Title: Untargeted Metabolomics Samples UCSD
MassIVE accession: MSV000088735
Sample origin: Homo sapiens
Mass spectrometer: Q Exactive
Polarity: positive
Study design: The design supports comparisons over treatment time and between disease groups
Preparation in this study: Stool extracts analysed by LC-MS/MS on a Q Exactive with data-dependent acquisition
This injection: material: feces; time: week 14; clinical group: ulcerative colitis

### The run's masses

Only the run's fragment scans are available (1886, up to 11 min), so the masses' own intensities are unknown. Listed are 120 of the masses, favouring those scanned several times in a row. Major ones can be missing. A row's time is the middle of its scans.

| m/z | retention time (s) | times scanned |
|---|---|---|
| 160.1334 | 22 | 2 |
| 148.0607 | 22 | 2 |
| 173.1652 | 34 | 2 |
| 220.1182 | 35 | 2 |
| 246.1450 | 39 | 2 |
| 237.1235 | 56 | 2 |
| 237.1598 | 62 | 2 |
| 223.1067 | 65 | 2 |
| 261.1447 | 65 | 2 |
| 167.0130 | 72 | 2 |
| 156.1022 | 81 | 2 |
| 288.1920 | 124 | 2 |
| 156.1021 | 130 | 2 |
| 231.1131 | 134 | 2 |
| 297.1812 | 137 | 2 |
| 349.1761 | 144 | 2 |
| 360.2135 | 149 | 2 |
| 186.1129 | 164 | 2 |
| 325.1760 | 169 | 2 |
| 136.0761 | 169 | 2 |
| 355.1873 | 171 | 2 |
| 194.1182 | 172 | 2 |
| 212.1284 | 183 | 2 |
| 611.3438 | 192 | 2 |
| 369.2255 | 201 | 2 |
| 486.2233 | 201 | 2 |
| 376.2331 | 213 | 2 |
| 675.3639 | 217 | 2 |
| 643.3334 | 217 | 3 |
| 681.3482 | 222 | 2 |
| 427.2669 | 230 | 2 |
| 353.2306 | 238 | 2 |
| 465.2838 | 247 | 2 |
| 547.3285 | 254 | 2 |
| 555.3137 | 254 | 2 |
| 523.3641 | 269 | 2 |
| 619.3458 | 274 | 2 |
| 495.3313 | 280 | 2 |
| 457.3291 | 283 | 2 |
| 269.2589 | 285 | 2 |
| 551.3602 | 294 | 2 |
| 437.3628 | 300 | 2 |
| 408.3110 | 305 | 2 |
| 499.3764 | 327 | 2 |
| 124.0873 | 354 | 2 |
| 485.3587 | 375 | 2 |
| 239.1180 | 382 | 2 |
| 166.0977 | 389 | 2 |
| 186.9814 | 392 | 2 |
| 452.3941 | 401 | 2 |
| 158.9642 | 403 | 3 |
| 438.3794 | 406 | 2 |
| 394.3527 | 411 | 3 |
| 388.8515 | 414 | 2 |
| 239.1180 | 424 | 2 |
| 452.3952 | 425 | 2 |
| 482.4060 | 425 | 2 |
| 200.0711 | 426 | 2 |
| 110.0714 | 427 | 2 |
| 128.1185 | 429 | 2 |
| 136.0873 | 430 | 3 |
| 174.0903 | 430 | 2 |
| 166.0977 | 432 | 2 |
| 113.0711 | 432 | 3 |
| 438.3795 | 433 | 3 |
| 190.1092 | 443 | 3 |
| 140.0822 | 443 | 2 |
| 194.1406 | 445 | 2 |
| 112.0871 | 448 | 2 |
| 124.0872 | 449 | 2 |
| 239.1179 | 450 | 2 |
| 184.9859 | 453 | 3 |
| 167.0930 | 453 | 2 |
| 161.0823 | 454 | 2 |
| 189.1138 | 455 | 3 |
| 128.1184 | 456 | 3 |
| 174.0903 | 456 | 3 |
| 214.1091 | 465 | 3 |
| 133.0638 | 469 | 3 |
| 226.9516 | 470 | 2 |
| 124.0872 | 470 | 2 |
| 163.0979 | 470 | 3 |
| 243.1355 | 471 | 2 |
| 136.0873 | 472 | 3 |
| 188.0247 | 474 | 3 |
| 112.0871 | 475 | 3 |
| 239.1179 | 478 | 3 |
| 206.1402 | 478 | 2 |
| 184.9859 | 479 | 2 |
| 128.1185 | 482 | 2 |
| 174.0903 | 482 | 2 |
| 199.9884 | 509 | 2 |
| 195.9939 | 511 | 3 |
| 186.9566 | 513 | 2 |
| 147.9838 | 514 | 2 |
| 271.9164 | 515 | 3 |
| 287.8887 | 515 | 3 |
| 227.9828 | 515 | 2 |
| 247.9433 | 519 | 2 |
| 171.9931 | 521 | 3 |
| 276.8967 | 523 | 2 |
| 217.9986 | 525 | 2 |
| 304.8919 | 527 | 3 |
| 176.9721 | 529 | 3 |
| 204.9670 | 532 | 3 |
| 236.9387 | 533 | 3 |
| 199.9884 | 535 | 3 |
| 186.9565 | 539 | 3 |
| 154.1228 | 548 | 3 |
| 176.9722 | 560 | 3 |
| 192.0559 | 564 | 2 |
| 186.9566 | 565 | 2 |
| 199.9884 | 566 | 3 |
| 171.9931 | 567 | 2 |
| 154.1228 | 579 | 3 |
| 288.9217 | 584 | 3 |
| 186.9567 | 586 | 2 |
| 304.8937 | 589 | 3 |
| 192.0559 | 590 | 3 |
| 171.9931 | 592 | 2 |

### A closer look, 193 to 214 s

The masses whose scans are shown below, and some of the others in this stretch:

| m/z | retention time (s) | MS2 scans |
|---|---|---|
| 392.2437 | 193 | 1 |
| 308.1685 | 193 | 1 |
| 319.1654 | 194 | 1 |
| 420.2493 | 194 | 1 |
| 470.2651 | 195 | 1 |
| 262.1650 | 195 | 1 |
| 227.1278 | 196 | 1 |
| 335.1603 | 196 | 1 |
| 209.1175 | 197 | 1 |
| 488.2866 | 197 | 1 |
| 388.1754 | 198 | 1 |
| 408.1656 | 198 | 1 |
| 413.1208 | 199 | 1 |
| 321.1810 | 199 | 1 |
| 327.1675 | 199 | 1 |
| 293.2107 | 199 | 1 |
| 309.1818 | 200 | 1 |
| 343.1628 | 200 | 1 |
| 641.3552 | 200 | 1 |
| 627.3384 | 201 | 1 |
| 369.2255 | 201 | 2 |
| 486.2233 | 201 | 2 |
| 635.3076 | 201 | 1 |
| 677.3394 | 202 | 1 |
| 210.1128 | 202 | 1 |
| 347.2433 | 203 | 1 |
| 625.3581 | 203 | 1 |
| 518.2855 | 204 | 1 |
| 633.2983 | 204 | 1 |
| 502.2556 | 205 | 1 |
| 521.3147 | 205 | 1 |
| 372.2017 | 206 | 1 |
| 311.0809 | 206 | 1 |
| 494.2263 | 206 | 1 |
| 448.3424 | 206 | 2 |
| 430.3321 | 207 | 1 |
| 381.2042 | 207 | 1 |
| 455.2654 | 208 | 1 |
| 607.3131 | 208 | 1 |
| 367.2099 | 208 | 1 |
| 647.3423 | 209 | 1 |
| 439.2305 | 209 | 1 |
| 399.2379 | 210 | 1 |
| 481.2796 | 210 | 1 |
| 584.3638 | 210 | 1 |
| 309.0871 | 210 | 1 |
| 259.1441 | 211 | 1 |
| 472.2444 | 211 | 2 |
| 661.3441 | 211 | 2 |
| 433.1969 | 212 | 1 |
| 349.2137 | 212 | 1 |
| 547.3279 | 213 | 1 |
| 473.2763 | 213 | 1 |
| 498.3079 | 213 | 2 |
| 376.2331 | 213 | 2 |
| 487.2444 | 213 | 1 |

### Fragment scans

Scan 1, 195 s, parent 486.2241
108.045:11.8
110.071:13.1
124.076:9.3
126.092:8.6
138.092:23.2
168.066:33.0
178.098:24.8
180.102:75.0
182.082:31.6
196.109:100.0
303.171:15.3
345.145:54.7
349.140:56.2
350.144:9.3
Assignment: Tentative formulas, best first: C25H32N3O7+ 0.51. If right, neutral C25H31N3O7, [M+H]+. If C25H32N3O7+: fragments: 349.140 C17H21N2O6+, 345.145 C18H21N2O5+, 303.171 C17H23N2O3+, 196.109 C9H14N3O2+, 182.082 C9H12NO3+, 180.102 C10H14NO2+, 178.098 C9H12N3O+, 168.066 C8H10NO3+, 138.092 C8H12NO+, 126.092 C7H12NO+, 124.076 C7H10NO+, 110.071 C5H8N3+, 108.045 C6H6NO+.

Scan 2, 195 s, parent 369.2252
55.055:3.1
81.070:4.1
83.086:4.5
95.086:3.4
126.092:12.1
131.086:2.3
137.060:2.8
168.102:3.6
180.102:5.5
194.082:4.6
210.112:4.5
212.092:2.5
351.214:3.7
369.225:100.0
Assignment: Losses from the precursor: H2O to 351.214. By mass alone: 137.060 C8H9O2+, 131.086 C10H11+, 126.092 C7H12NO+, 95.086 C7H11+, 83.086 C6H11+, 81.070 C6H9+, 55.055 C4H7+.

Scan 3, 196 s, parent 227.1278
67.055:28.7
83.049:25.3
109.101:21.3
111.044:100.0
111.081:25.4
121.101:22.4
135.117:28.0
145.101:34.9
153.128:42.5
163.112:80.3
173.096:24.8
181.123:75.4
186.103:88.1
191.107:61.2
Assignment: Composition C12H19O4+; not identified further. May be an in-source fragment.
Fragment ions: m/z 67.055 C5H7+; m/z 83.049 C5H7O+; m/z 109.101 C8H13+; m/z 111.044 C6H7O2+; m/z 111.081 C7H11O+; m/z 121.101 C9H13+; m/z 135.117 C10H15+; m/z 145.101 C11H13+; m/z 153.128 C10H17O+; m/z 163.112 C11H15O+; m/z 173.096 C12H13O+; m/z 181.123 C11H17O2+; m/z 191.107 C12H15O2+

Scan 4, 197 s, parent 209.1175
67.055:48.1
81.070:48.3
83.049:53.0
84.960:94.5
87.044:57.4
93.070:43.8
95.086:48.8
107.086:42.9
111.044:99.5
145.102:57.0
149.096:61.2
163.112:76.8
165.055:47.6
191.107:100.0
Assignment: Composition C12H17O3+; not identified further. May be an in-source fragment.
Fragment ions: m/z 67.055 C5H7+; m/z 81.070 C6H9+; m/z 83.049 C5H7O+; m/z 87.044 C4H7O2+; m/z 93.070 C7H9+; m/z 95.086 C7H11+; m/z 107.086 C8H11+; m/z 111.044 C6H7O2+; m/z 145.102 C11H13+; m/z 149.096 C10H13O+; m/z 163.112 C11H15O+; m/z 165.055 C9H9O3+; m/z 191.107 C12H15O2+

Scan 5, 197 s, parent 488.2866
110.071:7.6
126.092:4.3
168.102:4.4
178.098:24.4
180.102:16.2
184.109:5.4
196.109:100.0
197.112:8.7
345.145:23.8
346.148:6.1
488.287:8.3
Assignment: By mass alone: 110.071 C5H8N3+. Tentative formulas, best first: C25H38N5O5+ 0.13.

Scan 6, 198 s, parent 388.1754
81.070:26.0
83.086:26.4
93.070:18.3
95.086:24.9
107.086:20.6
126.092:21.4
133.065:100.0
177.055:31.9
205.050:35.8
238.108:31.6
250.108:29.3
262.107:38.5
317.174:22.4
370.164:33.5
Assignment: Best ion formula, uncertain: C21H26NO6+.
Fragment ions: m/z 81.070 C6H9+; m/z 83.086 C6H11+; m/z 93.070 C7H9+; m/z 95.086 C7H11+; m/z 107.086 C8H11+; m/z 126.092 C7H12NO+; m/z 133.065 C9H9O+; m/z 177.055 C10H9O3+; m/z 205.050 C11H9O4+; m/z 238.108 C12H16NO4+; m/z 250.108 C13H16NO4+; m/z 262.107 C14H16NO4+; m/z 370.164 C21H24NO5+

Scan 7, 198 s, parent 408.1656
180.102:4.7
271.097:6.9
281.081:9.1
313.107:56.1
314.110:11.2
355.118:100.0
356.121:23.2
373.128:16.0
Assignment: Tentatively COc1cc(CCC(=O)O)cc(-c2cc(CCC(=O)O)cc(OC)c2O)c1O (C20H22O8, [M+NH4]+). Class: Phenylpropanoic acids.
Candidates for C20H22O8 [M+NH4]+, with the chance of each: 0.64 COc1cc(CCC(=O)O)cc(-c2cc(CCC(=O)O)cc(OC)c2O)c1O; 0.36 not listed
Fragment ions: m/z 180.102 C10H14NO2+; m/z 271.097 C16H15O4+; m/z 281.081 C17H13O4+; m/z 313.107 C18H17O5+; m/z 355.118 C20H19O6+; m/z 373.128 C20H21O7+

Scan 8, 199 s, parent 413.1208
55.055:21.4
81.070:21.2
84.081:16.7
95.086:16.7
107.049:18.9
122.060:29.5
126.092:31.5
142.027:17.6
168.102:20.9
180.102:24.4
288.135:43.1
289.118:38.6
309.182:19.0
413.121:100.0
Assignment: Elutes with scan 7, and the two masses fit one molecule, C20H22O8, as [M+NH4]+ there and [M+Na]+ here. From this scan alone: By mass alone: 126.092 C7H12NO+, 122.060 C7H8NO+, 107.049 C7H7O+, 95.086 C7H11+, 84.081 C5H10N+, 81.070 C6H9+, 55.055 C4H7+. Often a marker: 84.081 (lysine or pipecolate immonium); isomers are possible.

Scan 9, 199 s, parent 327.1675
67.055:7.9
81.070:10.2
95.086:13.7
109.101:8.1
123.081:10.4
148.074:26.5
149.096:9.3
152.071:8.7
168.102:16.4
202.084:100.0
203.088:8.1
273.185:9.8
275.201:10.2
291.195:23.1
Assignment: By mass alone: 152.071 C8H10NO2+, 149.096 C10H13O+, 123.081 C8H11O+, 109.101 C8H13+, 95.086 C7H11+, 81.070 C6H9+, 67.055 C5H7+.

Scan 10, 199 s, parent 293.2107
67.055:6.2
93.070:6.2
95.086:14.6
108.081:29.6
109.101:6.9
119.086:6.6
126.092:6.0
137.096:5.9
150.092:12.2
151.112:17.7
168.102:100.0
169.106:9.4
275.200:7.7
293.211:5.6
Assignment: Best ion formula, uncertain: C18H29O3+. This scan alone may not settle the call. Much of the strong signal is not assigned to this ion.

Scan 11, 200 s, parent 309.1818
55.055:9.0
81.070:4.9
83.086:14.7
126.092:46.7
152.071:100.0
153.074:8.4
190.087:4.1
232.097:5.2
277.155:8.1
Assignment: By mass alone: 152.071 C8H10NO2+, 126.092 C7H12NO+, 83.086 C6H11+, 55.055 C4H7+. Tentative formulas, best first: C16H25N2O4+ 0.14.

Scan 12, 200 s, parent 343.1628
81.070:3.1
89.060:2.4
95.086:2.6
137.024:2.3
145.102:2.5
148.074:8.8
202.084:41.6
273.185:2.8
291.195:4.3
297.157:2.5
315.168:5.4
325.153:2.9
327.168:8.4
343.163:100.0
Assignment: Composition C17H24N2NaO4+; not identified further.
Fragment ions: m/z 81.070 C6H9+; m/z 95.086 C7H11+; m/z 137.024 C7H5O3+; m/z 145.102 C11H13+; m/z 148.074 C7H11NNaO+; m/z 202.084 C10H13NNaO2+; m/z 297.157 C16H22N2NaO2+; m/z 315.168 C16H24N2NaO3+; m/z 325.153 C17H22N2NaO3+; m/z 343.163 C17H24N2NaO4+ precursor

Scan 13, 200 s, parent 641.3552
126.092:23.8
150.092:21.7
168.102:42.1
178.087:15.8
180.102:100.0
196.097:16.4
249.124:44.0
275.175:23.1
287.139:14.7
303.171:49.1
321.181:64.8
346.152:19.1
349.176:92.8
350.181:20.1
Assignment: Best ion formula, uncertain: C34H49N4O8+. This ion alone may not settle the call.
Fragment ions: m/z 126.092 C7H12NO+; m/z 150.092 C9H12NO+; m/z 168.102 C9H14NO2+; m/z 178.087 C10H12NO2+; m/z 180.102 C10H14NO2+; m/z 196.097 C10H14NO3+; m/z 249.124 C13H17N2O3+; m/z 275.175 C16H23N2O2+; m/z 287.139 C16H19N2O3+; m/z 303.171 C17H23N2O3+; m/z 321.181 C17H25N2O4+; m/z 346.152 C18H22N2O5+•; m/z 349.176 C18H25N2O5+

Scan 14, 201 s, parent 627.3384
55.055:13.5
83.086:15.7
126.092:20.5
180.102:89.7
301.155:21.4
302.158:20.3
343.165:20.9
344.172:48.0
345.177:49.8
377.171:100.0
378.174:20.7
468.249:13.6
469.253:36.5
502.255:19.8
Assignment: Ion C33H47N4O8+, likely [M+H]+ of C33H46N4O8; structure open.
Fragment ions: m/z 55.055 C4H7+; m/z 83.086 C6H11+; m/z 126.092 C7H12NO+; m/z 180.102 C10H14NO2+; m/z 301.155 C17H21N2O3+; m/z 302.158 C12H22N4O5+•; m/z 343.165 C19H23N2O4+; m/z 344.172 C16H26NO7+; m/z 345.177 C14H25N4O6+; m/z 377.171 C19H25N2O6+; m/z 468.249 C26H34N3O5+; m/z 502.255 C26H36N3O7+

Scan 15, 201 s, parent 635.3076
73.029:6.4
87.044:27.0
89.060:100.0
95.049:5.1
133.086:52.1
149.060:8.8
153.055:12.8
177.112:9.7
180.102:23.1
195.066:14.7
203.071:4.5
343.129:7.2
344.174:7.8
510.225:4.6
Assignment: Best ion formula, uncertain: C34H43N4O8+.
Fragment ions: m/z 73.029 C3H5O2+; m/z 87.044 C4H7O2+; m/z 95.049 C6H7O+; m/z 149.060 C9H9O2+; m/z 153.055 C8H9O3+; m/z 180.102 C10H14NO2+; m/z 195.066 C10H11O4+; m/z 203.071 C12H11O3+; m/z 343.129 C18H19N2O5+; m/z 510.225 C27H32N3O7+

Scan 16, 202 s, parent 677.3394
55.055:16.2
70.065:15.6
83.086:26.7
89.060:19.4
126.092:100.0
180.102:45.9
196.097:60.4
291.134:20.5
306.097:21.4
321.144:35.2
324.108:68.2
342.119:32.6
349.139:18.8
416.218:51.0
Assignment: By mass alone: 126.092 C7H12NO+, 89.060 C4H9O2+, 83.086 C6H11+, 70.065 C4H8N+, 55.055 C4H7+. Often a marker: 89.060 (polyethylene glycol unit), 70.065 (proline immonium); isomers are possible. Tentative formulas, best first: C33H49N4O11+ 0.10.

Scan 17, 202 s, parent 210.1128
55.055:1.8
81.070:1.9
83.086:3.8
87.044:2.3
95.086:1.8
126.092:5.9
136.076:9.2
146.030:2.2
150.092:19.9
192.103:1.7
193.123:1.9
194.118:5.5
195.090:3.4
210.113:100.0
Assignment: Ion C11H16NO3+, likely [M+H]+ of C11H15NO3; structure open.
Fragment ions: m/z 55.055 C4H7+; m/z 81.070 C6H9+; m/z 83.086 C6H11+; m/z 87.044 C4H7O2+; m/z 95.086 C7H11+; m/z 126.092 C7H12NO+; m/z 136.076 C8H10NO+; m/z 150.092 C9H12NO+; m/z 192.103 C11H14NO2+; m/z 195.090 C10H13NO3+•; m/z 210.113 C11H16NO3+ precursor

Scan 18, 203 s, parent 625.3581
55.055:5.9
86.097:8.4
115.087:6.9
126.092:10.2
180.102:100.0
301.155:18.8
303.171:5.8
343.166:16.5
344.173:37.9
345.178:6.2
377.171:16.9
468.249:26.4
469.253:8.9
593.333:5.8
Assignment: Best ion formula, uncertain: C34H49N4O7+.
Fragment ions: m/z 55.055 C4H7+; m/z 86.097 C5H12N+; m/z 115.087 C5H11N2O+; m/z 126.092 C7H12NO+; m/z 180.102 C10H14NO2+; m/z 301.155 C17H21N2O3+; m/z 303.171 C17H23N2O3+; m/z 343.166 C19H23N2O4+; m/z 344.173 C19H24N2O4+•; m/z 377.171 C19H25N2O6+; m/z 468.249 C26H34N3O5+; m/z 593.333 C33H45N4O6+

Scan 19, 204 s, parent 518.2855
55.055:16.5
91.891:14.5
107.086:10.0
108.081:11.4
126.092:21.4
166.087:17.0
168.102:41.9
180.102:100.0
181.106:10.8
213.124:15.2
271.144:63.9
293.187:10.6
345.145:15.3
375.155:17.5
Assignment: Likely the lipid PC 15:0 (C23H46NO8P, [M+Na]+). This ion alone may not settle the call.
Fragment ions: m/z 55.055 C4H7+; m/z 107.086 C8H11+; m/z 108.081 C7H10N+; m/z 126.092 C7H12NO+; m/z 166.087 C9H12NO2+; m/z 168.102 C9H14NO2+; m/z 180.102 C10H14NO2+; m/z 271.144 C12H25NaO3P+; m/z 345.145 C14H27NaO6P+; m/z 375.155 C15H29NaO7P+

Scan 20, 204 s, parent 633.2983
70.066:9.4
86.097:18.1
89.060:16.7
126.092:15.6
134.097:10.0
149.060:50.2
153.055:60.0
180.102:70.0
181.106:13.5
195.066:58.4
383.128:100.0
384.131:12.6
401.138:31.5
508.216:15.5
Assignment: By mass alone: 153.055 C8H9O3+, 134.097 C9H12N+, 126.092 C7H12NO+, 89.060 C4H9O2+, 86.097 C5H12N+, 70.066 C4H8N+. Often a marker: 89.060 (polyethylene glycol unit), 86.097 (leucine or isoleucine immonium); isomers are possible.

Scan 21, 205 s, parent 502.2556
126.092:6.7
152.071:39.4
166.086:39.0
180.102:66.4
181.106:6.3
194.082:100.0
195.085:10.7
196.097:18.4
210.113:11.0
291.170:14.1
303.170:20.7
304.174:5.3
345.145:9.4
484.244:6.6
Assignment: By mass alone: 152.071 C8H10NO2+, 126.092 C7H12NO+. Tentative formulas, best first: C26H36N3O7+ 0.48.

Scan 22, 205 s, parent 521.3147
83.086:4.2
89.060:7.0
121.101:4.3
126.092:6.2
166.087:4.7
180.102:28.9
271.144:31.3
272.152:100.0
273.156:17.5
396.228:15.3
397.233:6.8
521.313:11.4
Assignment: By mass alone: 126.092 C7H12NO+, 89.060 C4H9O2+.

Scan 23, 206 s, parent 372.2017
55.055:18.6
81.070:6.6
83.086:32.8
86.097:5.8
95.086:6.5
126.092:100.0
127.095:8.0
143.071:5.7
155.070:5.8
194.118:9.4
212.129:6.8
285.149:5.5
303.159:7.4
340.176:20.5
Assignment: Losses from the precursor: CH4O to 340.176. Tentative formulas, best first: C18H30NO7+ 0.86. If C18H30NO7+: fragment formulas: 340.176 C17H26NO6+, 212.129 C11H18NO3+, 194.118 C11H16NO2+, 155.070 C8H11O3+, 143.071 C7H11O3+, 95.086 C7H11+, 83.086 C6H11+, 81.070 C6H9+, 55.055 C4H7+.

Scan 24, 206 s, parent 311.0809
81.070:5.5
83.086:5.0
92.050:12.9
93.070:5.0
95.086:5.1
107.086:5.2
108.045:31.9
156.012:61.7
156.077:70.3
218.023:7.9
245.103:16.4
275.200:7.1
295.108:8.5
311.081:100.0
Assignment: Tentative: Sulfadimethoxine (C12H14N4O4S, [M+H]+), COc1cc(NS(=O)(=O)c2ccc(N)cc2)nc(OC)n1, or a close isomer. Alternative with the same formula: Sulfadoxine (COc1ncnc(NS(=O)(=O)c2ccc(N)cc2)c1OC). (Benzenoids / Benzene and substituted derivatives).
Fragment ions: m/z 92.050 C6H6N+; m/z 108.045 C6H6NO+; m/z 156.012 C6H6NO2S+; m/z 156.077 C6H10N3O2+; m/z 218.023 C6H8N3O4S+; m/z 245.103 C12H13N4O2+; m/z 311.081 C12H15N4O4S+ precursor

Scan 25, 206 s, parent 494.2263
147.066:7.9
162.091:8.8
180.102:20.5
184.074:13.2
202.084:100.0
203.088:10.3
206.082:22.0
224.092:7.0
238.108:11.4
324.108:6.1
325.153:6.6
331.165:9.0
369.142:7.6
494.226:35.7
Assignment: By mass alone: 147.066 C6H11O4+. Tentative formulas, best first: C25H33N3NaO6+ 0.14.

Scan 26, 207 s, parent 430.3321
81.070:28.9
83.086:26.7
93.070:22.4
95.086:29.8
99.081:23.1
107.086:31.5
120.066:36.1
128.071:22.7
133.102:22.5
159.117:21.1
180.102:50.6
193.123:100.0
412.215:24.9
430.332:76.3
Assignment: Best ion formula, uncertain: C27H44NO3+.
Fragment ions: m/z 81.070 C6H9+; m/z 83.086 C6H11+; m/z 93.070 C7H9+; m/z 95.086 C7H11+; m/z 99.081 C6H11O+; m/z 107.086 C8H11+; m/z 120.066 C4H10NO3+; m/z 128.071 C6H10NO2+; m/z 133.102 C10H13+; m/z 159.117 C12H15+; m/z 180.102 C10H14NO2+; m/z 193.123 C12H17O2+; m/z 430.332 C27H44NO3+ precursor

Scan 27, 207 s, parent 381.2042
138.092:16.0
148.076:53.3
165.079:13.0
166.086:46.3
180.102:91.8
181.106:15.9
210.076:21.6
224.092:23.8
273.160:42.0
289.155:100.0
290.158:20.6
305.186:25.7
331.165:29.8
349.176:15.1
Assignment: Likely metal adduct ion.

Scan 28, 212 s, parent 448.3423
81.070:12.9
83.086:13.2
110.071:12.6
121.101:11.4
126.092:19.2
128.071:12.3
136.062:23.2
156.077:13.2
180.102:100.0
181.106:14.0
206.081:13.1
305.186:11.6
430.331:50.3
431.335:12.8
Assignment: Composition C27H46NO4+; not identified further.
Fragment ions: m/z 81.070 C6H9+; m/z 83.086 C6H11+; m/z 121.101 C9H13+; m/z 126.092 C7H12NO+; m/z 128.071 C6H10NO2+; m/z 180.102 C10H14NO2+; m/z 206.081 C11H12NO3+; m/z 430.331 C27H44NO3+

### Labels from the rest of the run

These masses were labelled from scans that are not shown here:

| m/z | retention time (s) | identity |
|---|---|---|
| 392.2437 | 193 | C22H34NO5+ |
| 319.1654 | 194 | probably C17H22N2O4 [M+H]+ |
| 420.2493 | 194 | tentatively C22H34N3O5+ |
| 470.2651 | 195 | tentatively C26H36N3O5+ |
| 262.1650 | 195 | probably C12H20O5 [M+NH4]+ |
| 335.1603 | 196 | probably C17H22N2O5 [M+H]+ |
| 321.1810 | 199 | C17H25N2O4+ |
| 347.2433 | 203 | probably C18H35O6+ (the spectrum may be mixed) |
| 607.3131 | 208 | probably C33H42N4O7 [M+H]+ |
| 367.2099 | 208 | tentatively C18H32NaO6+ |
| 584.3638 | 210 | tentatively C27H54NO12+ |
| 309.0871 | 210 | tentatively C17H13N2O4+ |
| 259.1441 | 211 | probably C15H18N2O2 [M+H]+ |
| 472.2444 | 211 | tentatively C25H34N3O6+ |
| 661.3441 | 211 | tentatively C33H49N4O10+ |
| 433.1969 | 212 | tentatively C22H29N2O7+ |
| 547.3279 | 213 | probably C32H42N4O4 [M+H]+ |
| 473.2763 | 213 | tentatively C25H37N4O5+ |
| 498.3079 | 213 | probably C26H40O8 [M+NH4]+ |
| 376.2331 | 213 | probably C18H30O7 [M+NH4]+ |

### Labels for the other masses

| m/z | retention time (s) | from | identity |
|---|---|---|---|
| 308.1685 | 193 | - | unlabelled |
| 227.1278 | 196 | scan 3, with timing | probably [M+H-H2O]+ of the molecule that gives 262.1650 (C12H20O5) |
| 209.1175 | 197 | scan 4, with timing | probably [M+H-2H2O]+ of the molecule that gives 262.1650 (C12H20O5) |
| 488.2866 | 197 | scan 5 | unlabelled |
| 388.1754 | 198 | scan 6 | tentatively C21H26NO6+ |
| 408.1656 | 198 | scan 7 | tentatively COc1cc(CCC(=O)O)cc(-c2cc(CCC(=O)O)cc(OC)c2O)c1O, C20H22O8 [M+NH4]+ |
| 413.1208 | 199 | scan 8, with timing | probably [M+Na]+ of the molecule that gives 408.1656 (C20H22O8) |
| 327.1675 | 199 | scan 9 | unlabelled |
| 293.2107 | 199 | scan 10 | tentatively C18H29O3+ (the spectrum may be mixed) |
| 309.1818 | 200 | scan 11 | unlabelled |
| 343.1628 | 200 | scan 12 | C17H24N2NaO4+ |
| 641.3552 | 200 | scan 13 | tentatively C34H49N4O8+ |
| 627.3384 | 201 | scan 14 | probably C33H46N4O8 [M+H]+ |
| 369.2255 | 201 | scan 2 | unlabelled |
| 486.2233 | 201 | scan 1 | unlabelled |
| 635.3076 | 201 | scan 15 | tentatively C34H43N4O8+ |
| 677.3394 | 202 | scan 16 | unlabelled |
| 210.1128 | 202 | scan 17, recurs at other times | probably C11H15NO3 [M+H]+ (perhaps background, or a peak's tail) |
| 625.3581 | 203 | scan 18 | tentatively C34H49N4O7+ |
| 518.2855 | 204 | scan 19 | likely PC 15:0, C23H46NO8P [M+Na]+ |
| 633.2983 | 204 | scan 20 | unlabelled |
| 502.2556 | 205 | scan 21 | unlabelled |
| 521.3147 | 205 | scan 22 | unlabelled |
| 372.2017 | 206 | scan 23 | unlabelled |
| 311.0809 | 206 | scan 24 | tentatively Sulfadimethoxine or an isomer, C12H14N4O4S [M+H]+, often an added standard |
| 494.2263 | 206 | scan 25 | unlabelled |
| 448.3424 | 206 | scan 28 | C27H46NO4+ |
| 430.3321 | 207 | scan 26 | tentatively C27H44NO3+ |
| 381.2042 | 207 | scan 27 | probably a metal adduct ion |
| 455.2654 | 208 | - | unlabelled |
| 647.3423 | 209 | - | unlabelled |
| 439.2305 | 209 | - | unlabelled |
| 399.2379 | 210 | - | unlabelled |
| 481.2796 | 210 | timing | probably [M+H]+ of the molecule that gives 498.3079 (C26H40O8) |
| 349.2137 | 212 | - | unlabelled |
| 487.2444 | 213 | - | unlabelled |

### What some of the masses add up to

- At 195 s, 3 masses probably come from one molecule, C12H20O5: 262.1650 [M+NH4]+, 227.1278 [M+H-H2O]+ and 209.1175 [M+H-2H2O]+.
- At 198 s, 2 masses probably come from one molecule, tentatively COc1cc(CCC(=O)O)cc(-c2cc(CCC(=O)O)cc(OC)c2O)c1O (C20H22O8): 408.1656 [M+NH4]+ and 413.1208 [M+Na]+.
- At 213 s, 2 masses probably come from one molecule, C26H40O8: 498.3079 [M+NH4]+ and 481.2796 [M+H]+.